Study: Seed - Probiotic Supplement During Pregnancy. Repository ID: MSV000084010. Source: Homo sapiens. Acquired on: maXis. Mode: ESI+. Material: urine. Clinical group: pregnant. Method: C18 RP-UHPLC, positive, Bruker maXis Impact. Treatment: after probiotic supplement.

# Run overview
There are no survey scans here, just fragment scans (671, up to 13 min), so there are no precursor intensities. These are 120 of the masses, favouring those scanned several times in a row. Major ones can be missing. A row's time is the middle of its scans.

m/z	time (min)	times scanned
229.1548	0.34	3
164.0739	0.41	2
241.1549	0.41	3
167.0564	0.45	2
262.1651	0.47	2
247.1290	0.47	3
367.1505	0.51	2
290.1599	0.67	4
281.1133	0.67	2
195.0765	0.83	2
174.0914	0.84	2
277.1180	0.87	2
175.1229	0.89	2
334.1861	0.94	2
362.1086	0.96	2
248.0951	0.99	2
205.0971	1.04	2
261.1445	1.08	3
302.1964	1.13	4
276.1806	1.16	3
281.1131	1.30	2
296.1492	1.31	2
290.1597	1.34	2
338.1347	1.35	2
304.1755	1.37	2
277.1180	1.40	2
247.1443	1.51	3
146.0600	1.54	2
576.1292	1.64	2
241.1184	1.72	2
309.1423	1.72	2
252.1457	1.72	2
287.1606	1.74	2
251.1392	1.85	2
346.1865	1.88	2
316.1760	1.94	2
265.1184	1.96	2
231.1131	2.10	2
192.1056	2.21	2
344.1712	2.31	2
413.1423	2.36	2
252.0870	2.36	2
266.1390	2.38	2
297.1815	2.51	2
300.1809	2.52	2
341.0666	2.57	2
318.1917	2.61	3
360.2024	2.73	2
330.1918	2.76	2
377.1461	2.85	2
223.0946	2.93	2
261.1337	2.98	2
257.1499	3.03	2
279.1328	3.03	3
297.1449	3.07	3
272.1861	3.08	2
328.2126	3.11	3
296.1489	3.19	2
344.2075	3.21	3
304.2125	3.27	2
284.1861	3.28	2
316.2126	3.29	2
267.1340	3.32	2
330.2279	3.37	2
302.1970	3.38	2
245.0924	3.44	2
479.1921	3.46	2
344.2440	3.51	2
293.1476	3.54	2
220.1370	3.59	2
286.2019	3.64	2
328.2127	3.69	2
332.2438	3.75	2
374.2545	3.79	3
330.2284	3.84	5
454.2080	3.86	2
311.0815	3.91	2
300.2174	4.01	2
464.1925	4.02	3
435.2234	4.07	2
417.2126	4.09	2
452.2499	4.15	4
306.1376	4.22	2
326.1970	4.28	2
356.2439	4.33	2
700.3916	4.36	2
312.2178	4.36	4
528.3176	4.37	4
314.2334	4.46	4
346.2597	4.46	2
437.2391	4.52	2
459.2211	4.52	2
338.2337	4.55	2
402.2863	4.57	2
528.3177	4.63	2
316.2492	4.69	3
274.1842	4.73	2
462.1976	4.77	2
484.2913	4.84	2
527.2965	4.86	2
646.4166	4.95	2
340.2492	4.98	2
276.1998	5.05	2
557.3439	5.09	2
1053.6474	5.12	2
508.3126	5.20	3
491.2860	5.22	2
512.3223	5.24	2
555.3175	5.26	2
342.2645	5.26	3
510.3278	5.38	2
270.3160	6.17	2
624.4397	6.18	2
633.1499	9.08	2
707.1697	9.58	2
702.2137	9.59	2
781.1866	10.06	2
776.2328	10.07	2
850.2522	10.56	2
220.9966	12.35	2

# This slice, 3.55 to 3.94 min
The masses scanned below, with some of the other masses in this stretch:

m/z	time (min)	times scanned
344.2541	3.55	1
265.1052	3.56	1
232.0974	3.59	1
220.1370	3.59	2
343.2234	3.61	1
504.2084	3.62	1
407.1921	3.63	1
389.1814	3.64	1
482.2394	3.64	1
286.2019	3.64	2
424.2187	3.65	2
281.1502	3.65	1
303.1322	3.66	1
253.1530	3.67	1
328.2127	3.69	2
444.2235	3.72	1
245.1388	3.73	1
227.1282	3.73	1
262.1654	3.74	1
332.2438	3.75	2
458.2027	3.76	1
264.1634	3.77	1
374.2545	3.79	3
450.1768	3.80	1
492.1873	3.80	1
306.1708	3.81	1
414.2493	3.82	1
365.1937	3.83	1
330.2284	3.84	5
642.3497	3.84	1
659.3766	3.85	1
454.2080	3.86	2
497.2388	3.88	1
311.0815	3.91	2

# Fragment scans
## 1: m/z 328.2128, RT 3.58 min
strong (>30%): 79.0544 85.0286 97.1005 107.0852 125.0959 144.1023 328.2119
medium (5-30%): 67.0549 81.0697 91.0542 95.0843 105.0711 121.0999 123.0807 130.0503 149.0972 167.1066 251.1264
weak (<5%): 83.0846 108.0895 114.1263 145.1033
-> [M+H]+ of CAR 10:2;O, C17H29NO5 (rule-based lipid annotation). The places of the oxygens and of any double bond are not determined.

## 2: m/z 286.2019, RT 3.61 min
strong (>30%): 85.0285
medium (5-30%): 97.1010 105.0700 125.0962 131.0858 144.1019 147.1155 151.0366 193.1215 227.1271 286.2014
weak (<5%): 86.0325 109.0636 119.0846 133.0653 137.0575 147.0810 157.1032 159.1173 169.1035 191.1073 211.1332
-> Fragments are those of a acylcarnitine. Mass fits CAR 8:1, C15H27NO4, as [M+H]+. The chain is known only by its carbons and double bonds.

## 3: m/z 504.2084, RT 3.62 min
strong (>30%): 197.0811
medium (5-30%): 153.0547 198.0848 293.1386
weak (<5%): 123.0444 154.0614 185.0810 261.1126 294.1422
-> Ion C22H34NO12+, likely [M+NH4]+ of C22H30O12; structure open. Confidence 0.99.

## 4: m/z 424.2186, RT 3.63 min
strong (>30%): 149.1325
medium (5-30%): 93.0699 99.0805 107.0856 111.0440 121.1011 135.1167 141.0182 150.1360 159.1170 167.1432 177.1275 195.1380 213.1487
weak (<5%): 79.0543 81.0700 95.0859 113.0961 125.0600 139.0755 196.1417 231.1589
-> Ion C18H34NO10+, likely [M+NH4]+ of C18H30O10; structure open. Confidence 0.98.

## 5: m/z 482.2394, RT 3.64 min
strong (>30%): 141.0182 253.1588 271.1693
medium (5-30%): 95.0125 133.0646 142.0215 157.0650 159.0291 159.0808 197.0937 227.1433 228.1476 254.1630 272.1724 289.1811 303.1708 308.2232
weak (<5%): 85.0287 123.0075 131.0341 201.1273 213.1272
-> [M+NH4]+ of C24H32O9: 16-Glucuronide-estriol, CC12CCC3c4ccc(O)cc4CCC3C1CC(OC1OC(C(=O)O)C(O)C(O)C1O)C2O, or an isomer much like it. Confidence 0.95. Likely class: Steroids and steroid derivatives.
Possible structures for C24H32O9 [M+NH4]+ (probability):
- 16-Glucuronide-estriol, CC12CCC3c4ccc(O)cc4CCC3C1CC(OC1OC(C(=O)O)C(O)C(O)C1O)C2O: 0.25
- 16alpha,17alpha-estriol 17-O-(beta-glucuronate), CC12CCC3c4ccc(O)cc4CCC3C1CC(O)C2OC1OC(C(=O)O)C(O)C(O)C1O: 0.22
- estriol 3-glucuronide, CC12CCC3c4ccc(OC5OC(C(=O)O)C(O)C(O)C5O)cc4CCC3C1CC(O)C2O: 0.17
- CC12CCC3c4ccc(O)cc4CCC3C1CCC2(O)OC1OC(C(=O)O)C(O)C(O)C1O: 0.05
- other: 0.31

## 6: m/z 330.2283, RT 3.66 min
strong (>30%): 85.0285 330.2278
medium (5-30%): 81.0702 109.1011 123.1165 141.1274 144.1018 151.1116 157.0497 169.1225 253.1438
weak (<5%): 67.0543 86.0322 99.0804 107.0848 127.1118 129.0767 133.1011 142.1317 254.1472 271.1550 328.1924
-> CAR 10:1;O, C17H31NO5, [M+H]+; acylcarnitine by its class-specific fragments. Only the carbons, unsaturation and extra oxygens of the chain are known.

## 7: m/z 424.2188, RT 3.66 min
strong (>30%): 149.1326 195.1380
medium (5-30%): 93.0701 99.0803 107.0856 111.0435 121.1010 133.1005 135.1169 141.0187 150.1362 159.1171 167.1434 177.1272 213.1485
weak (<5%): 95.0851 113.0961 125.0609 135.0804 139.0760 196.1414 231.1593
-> Ion C18H34NO10+, likely [M+NH4]+ of C18H30O10; structure open. Confidence 0.98.

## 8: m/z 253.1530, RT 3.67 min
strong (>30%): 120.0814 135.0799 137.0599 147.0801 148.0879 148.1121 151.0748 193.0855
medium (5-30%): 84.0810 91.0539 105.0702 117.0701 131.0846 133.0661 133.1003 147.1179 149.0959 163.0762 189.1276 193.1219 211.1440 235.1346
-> Low-mass fragments fit 149.0959 C10H13O+, 148.1121 C10H14N+, 117.0701 C9H9+, 91.0539 C7H7+, 84.0810 C5H10N+. Formula: undetermined. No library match.

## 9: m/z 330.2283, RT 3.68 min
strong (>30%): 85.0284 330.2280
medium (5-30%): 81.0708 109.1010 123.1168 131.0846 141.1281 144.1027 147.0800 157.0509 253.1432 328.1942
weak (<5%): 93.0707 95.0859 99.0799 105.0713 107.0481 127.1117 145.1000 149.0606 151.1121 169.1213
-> Lipid: CAR 10:1;O (C17H31NO5, [M+H]+). The places of the oxygens and of any double bond are not determined.

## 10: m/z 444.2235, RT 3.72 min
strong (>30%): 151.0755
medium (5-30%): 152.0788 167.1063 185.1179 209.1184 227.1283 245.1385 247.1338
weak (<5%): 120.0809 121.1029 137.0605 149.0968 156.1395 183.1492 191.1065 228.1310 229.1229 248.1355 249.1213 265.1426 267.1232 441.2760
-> Ion C21H34NO9+, likely [M+NH4]+ of C21H30O9; structure open. Confidence 0.79.
Possible structures for C21H30O9 [M+NH4]+ (probability):
- gamma-CEHC Glc, Cc1c(OC2OC(CO)C(O)C(O)C2O)cc2c(c1C)OC(C)(CCC(=O)O)CC2: 0.20
- other: 0.80

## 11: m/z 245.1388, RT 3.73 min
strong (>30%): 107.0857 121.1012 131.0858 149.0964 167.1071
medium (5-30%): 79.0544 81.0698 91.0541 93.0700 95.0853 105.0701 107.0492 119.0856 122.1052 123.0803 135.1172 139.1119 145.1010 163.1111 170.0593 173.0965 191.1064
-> The ion is C12H21O5+. Confidence 1.00.

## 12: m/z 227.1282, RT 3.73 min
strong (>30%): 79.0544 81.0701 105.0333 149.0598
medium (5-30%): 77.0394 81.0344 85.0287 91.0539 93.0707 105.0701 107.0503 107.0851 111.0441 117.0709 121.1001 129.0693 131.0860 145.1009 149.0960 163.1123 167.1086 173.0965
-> Ion C12H19O4+, likely [M+H]+ of C12H18O4; structure open. Confidence 0.96.
Possible structures for C12H18O4 [M+H]+ (probability):
- 12-hydroxyjasmonic acid, O=C(O)CC1CCC(=O)C1CC=CCCO: 0.07
- Dendrodolide F, CC1CC=CC(O)CC=CC(O)CC(=O)O1: 0.05
- 4'-hydroxyjasmonic acid, CC(O)C=CCC1C(=O)CCC1CC(=O)O: 0.03
- other: 0.85

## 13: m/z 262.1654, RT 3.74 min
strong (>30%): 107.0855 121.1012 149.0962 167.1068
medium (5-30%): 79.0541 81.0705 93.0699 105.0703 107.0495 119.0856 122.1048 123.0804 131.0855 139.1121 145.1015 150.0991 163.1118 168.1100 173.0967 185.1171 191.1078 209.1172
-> Level 3: related to the [M+NH4]+ ion of a known compound, CCCCCCC(C(=O)O)C(O)CC(=O)O, with +C (+12.0000 Da). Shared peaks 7, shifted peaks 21. So [M+NH4]+ of C12H20O5. The link is tentative.

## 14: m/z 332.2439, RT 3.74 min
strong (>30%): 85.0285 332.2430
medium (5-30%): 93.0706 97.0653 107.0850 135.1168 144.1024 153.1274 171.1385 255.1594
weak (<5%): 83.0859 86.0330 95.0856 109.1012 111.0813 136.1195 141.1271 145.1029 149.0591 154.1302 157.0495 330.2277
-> Level 3: CAR 10:0;O | C17H33NO5 | [M+H]+.

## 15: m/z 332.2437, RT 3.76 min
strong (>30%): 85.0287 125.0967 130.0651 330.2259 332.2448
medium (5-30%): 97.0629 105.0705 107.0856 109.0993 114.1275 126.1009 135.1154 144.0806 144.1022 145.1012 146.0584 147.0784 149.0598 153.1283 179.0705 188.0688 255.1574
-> acylcarnitine; CAR 10:0;O; C17H33NO5; [M+H]+. Only the carbons, unsaturation and extra oxygens of the chain are known.

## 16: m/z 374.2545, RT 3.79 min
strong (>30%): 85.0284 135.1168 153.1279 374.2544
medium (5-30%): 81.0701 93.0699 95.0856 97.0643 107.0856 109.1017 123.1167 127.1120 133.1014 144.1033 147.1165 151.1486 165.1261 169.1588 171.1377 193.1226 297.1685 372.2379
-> acylcarnitine; CAR 12:1;O2; C19H35NO6; [M+H]+.

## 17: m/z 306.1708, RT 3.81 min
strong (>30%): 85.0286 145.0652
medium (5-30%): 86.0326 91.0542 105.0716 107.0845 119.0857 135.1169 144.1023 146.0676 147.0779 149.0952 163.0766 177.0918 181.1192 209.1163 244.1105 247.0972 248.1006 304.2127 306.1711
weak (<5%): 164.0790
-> The ion is C17H24NO4+. Confidence 1.00.

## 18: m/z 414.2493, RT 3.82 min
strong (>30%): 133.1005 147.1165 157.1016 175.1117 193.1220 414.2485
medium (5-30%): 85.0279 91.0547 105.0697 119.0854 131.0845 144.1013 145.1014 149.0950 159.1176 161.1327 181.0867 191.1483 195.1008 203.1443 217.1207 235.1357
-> Ion C21H36NO7+, likely [M+H]+ of C21H35NO7; structure open. Confidence 0.84.

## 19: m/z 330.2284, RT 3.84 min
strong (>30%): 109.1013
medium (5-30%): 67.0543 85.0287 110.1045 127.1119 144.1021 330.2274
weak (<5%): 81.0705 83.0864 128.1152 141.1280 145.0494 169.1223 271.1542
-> The ion is C17H32NO5+. Confidence 1.00.

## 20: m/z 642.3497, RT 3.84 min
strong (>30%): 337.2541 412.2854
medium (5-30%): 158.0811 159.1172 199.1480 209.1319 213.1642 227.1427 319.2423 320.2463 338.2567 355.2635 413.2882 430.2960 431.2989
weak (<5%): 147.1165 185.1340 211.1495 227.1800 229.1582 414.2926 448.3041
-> [M+H]+ of C32H51NO12; a weak lead is CC(CCC(=O)NCC(=O)O)C1CCC2C3C(O)CC4CC(OC5OC(C(=O)O)C(O)C(O)C5O)CCC4(C)C3CC(O)C12C or something close to it. Confidence 0.52. Likely class: Steroids and steroid derivatives.
Possible structures for C32H51NO12 [M+H]+ (probability):
- CC(CCC(=O)NCC(=O)O)C1CCC2C3C(O)CC4CC(OC5OC(C(=O)O)C(O)C(O)C5O)CCC4(C)C3CC(O)C12C: 0.41
- CC(CCC(=O)NCC(=O)O)C1CCC2C3C(O)CC4CC(O)CCC4(C)C3CC(OC3OC(C(=O)O)C(O)C(O)C3O)C12C (in silico): 0.04
- CC(CCC(=O)NCC(=O)O)C1CCC2C3CCC4CC(OC5OC(C(=O)O)C(O)C(O)C5O)CC(O)C4(C)C3CC(O)C12C: 0.04
- other: 0.51

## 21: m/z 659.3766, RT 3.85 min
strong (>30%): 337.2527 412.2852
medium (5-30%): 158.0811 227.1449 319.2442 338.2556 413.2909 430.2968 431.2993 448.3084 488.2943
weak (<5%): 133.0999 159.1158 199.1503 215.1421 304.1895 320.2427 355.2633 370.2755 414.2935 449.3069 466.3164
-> Appears at about the same time as scan 20, and the two masses fit one molecule, C32H51NO12, as [M+H]+ there and [M+NH4]+ here. That would make the ion C32H55N2O12+.

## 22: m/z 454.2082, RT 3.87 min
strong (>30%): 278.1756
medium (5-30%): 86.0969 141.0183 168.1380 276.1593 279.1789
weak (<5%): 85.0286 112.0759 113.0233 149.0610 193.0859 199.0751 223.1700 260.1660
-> Ion C22H32NO9+, likely [M+H]+ of C22H31NO9; structure open. Confidence 0.98. Likely class: Organooxygen compounds.
Possible structures for C22H31NO9 [M+H]+ (probability):
- O=C(O)C1OC(Oc2cc(CCCCC(=O)N3CCCCC3)ccc2O)C(O)C(O)C1O (in silico): 0.12
- O=C(O)C1OC(Oc2ccc(CCCCC(=O)N3CCCCC3)cc2O)C(O)C(O)C1O (in silico): 0.10
- other: 0.78

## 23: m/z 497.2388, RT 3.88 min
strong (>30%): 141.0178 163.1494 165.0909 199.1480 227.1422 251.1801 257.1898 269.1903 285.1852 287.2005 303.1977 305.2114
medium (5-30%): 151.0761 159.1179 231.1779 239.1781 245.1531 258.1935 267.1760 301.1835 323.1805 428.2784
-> The ion is C25H37O10+. Confidence 0.94.

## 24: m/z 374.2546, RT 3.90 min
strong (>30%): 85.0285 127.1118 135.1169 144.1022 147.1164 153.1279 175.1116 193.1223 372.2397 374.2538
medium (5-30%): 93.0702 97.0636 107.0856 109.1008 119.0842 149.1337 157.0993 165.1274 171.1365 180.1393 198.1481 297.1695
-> Fragments are those of a acylcarnitine. Mass fits CAR 12:1;O2, C19H35NO6, as [M+H]+.

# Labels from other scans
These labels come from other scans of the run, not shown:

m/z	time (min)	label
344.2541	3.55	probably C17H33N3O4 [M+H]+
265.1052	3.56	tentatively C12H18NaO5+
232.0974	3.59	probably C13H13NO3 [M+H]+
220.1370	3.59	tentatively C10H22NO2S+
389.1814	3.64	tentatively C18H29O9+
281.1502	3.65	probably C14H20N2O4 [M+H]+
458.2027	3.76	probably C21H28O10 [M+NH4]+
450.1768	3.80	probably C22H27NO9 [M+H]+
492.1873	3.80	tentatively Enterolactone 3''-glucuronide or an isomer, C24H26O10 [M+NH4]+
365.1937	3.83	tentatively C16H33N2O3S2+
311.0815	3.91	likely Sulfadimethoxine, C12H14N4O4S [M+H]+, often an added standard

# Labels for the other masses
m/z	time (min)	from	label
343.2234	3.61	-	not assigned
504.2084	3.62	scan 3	probably C22H30O12 [M+NH4]+
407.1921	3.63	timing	probably [M+H]+ of the molecule that gives 424.2187 (C18H30O10)
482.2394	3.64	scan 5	16-Glucuronide-estriol or an isomer, C24H32O9 [M+NH4]+
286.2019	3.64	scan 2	CAR 8:1, C15H27NO4 [M+H]+
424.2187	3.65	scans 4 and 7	probably C18H30O10 [M+NH4]+
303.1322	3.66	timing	probably [M+Na]+ of the molecule that gives 281.1502 (C14H20N2O4)
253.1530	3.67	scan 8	not assigned
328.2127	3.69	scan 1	CAR 10:2;O, C17H29NO5 [M+H]+
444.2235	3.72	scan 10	probably C21H30O9 [M+NH4]+
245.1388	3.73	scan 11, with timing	probably [M+H]+ of the molecule that gives 262.1654 (C12H20O5)
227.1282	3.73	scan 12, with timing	probably [M+H-H2O]+ of the molecule that gives 262.1654 (C12H20O5)
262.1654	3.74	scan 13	probably C12H20O5 [M+NH4]+
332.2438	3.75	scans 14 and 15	CAR 10:0;O, C17H33NO5 [M+H]+
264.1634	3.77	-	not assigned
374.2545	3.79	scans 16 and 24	CAR 12:1;O2, C19H35NO6 [M+H]+
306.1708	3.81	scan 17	C17H24NO4+
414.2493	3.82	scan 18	probably C21H35NO7 [M+H]+
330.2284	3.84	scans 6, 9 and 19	CAR 10:1;O, C17H31NO5 [M+H]+
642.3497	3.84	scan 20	tentatively CC(CCC(=O)NCC(=O)O)C1CCC2C3C(O)CC4CC(OC5OC(C(=O)O)C(O)C(O)C5O)CCC4(C)C3CC(O)C12C or an isomer, C32H51NO12 [M+H]+
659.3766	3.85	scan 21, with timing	probably [M+NH4]+ of the molecule that gives 642.3497 (C32H51NO12)
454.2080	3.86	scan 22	probably C22H31NO9 [M+H]+
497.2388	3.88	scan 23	C25H37O10+

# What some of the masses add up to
- At 3.65 min, 2 masses probably come from one molecule, C18H30O10: 424.2187 [M+NH4]+ and 407.1921 [M+H]+.
- At 3.65 min, 2 masses probably come from one molecule, C14H20N2O4: 281.1502 [M+H]+ and 303.1322 [M+Na]+.
- At 3.74 min, 3 masses probably come from one molecule, C12H20O5: 262.1654 [M+NH4]+, 245.1388 [M+H]+ and 227.1282 [M+H-H2O]+.
- At 3.84 min, 2 masses probably come from one molecule, tentatively CC(CCC(=O)NCC(=O)O)C1CCC2C3C(O)CC4CC(OC5OC(C(=O)O)C(O)C(O)C5O)CCC4(C)C3CC(O)C12C or an isomer (C32H51NO12): 642.3497 [M+H]+ and 659.3766 [M+NH4]+.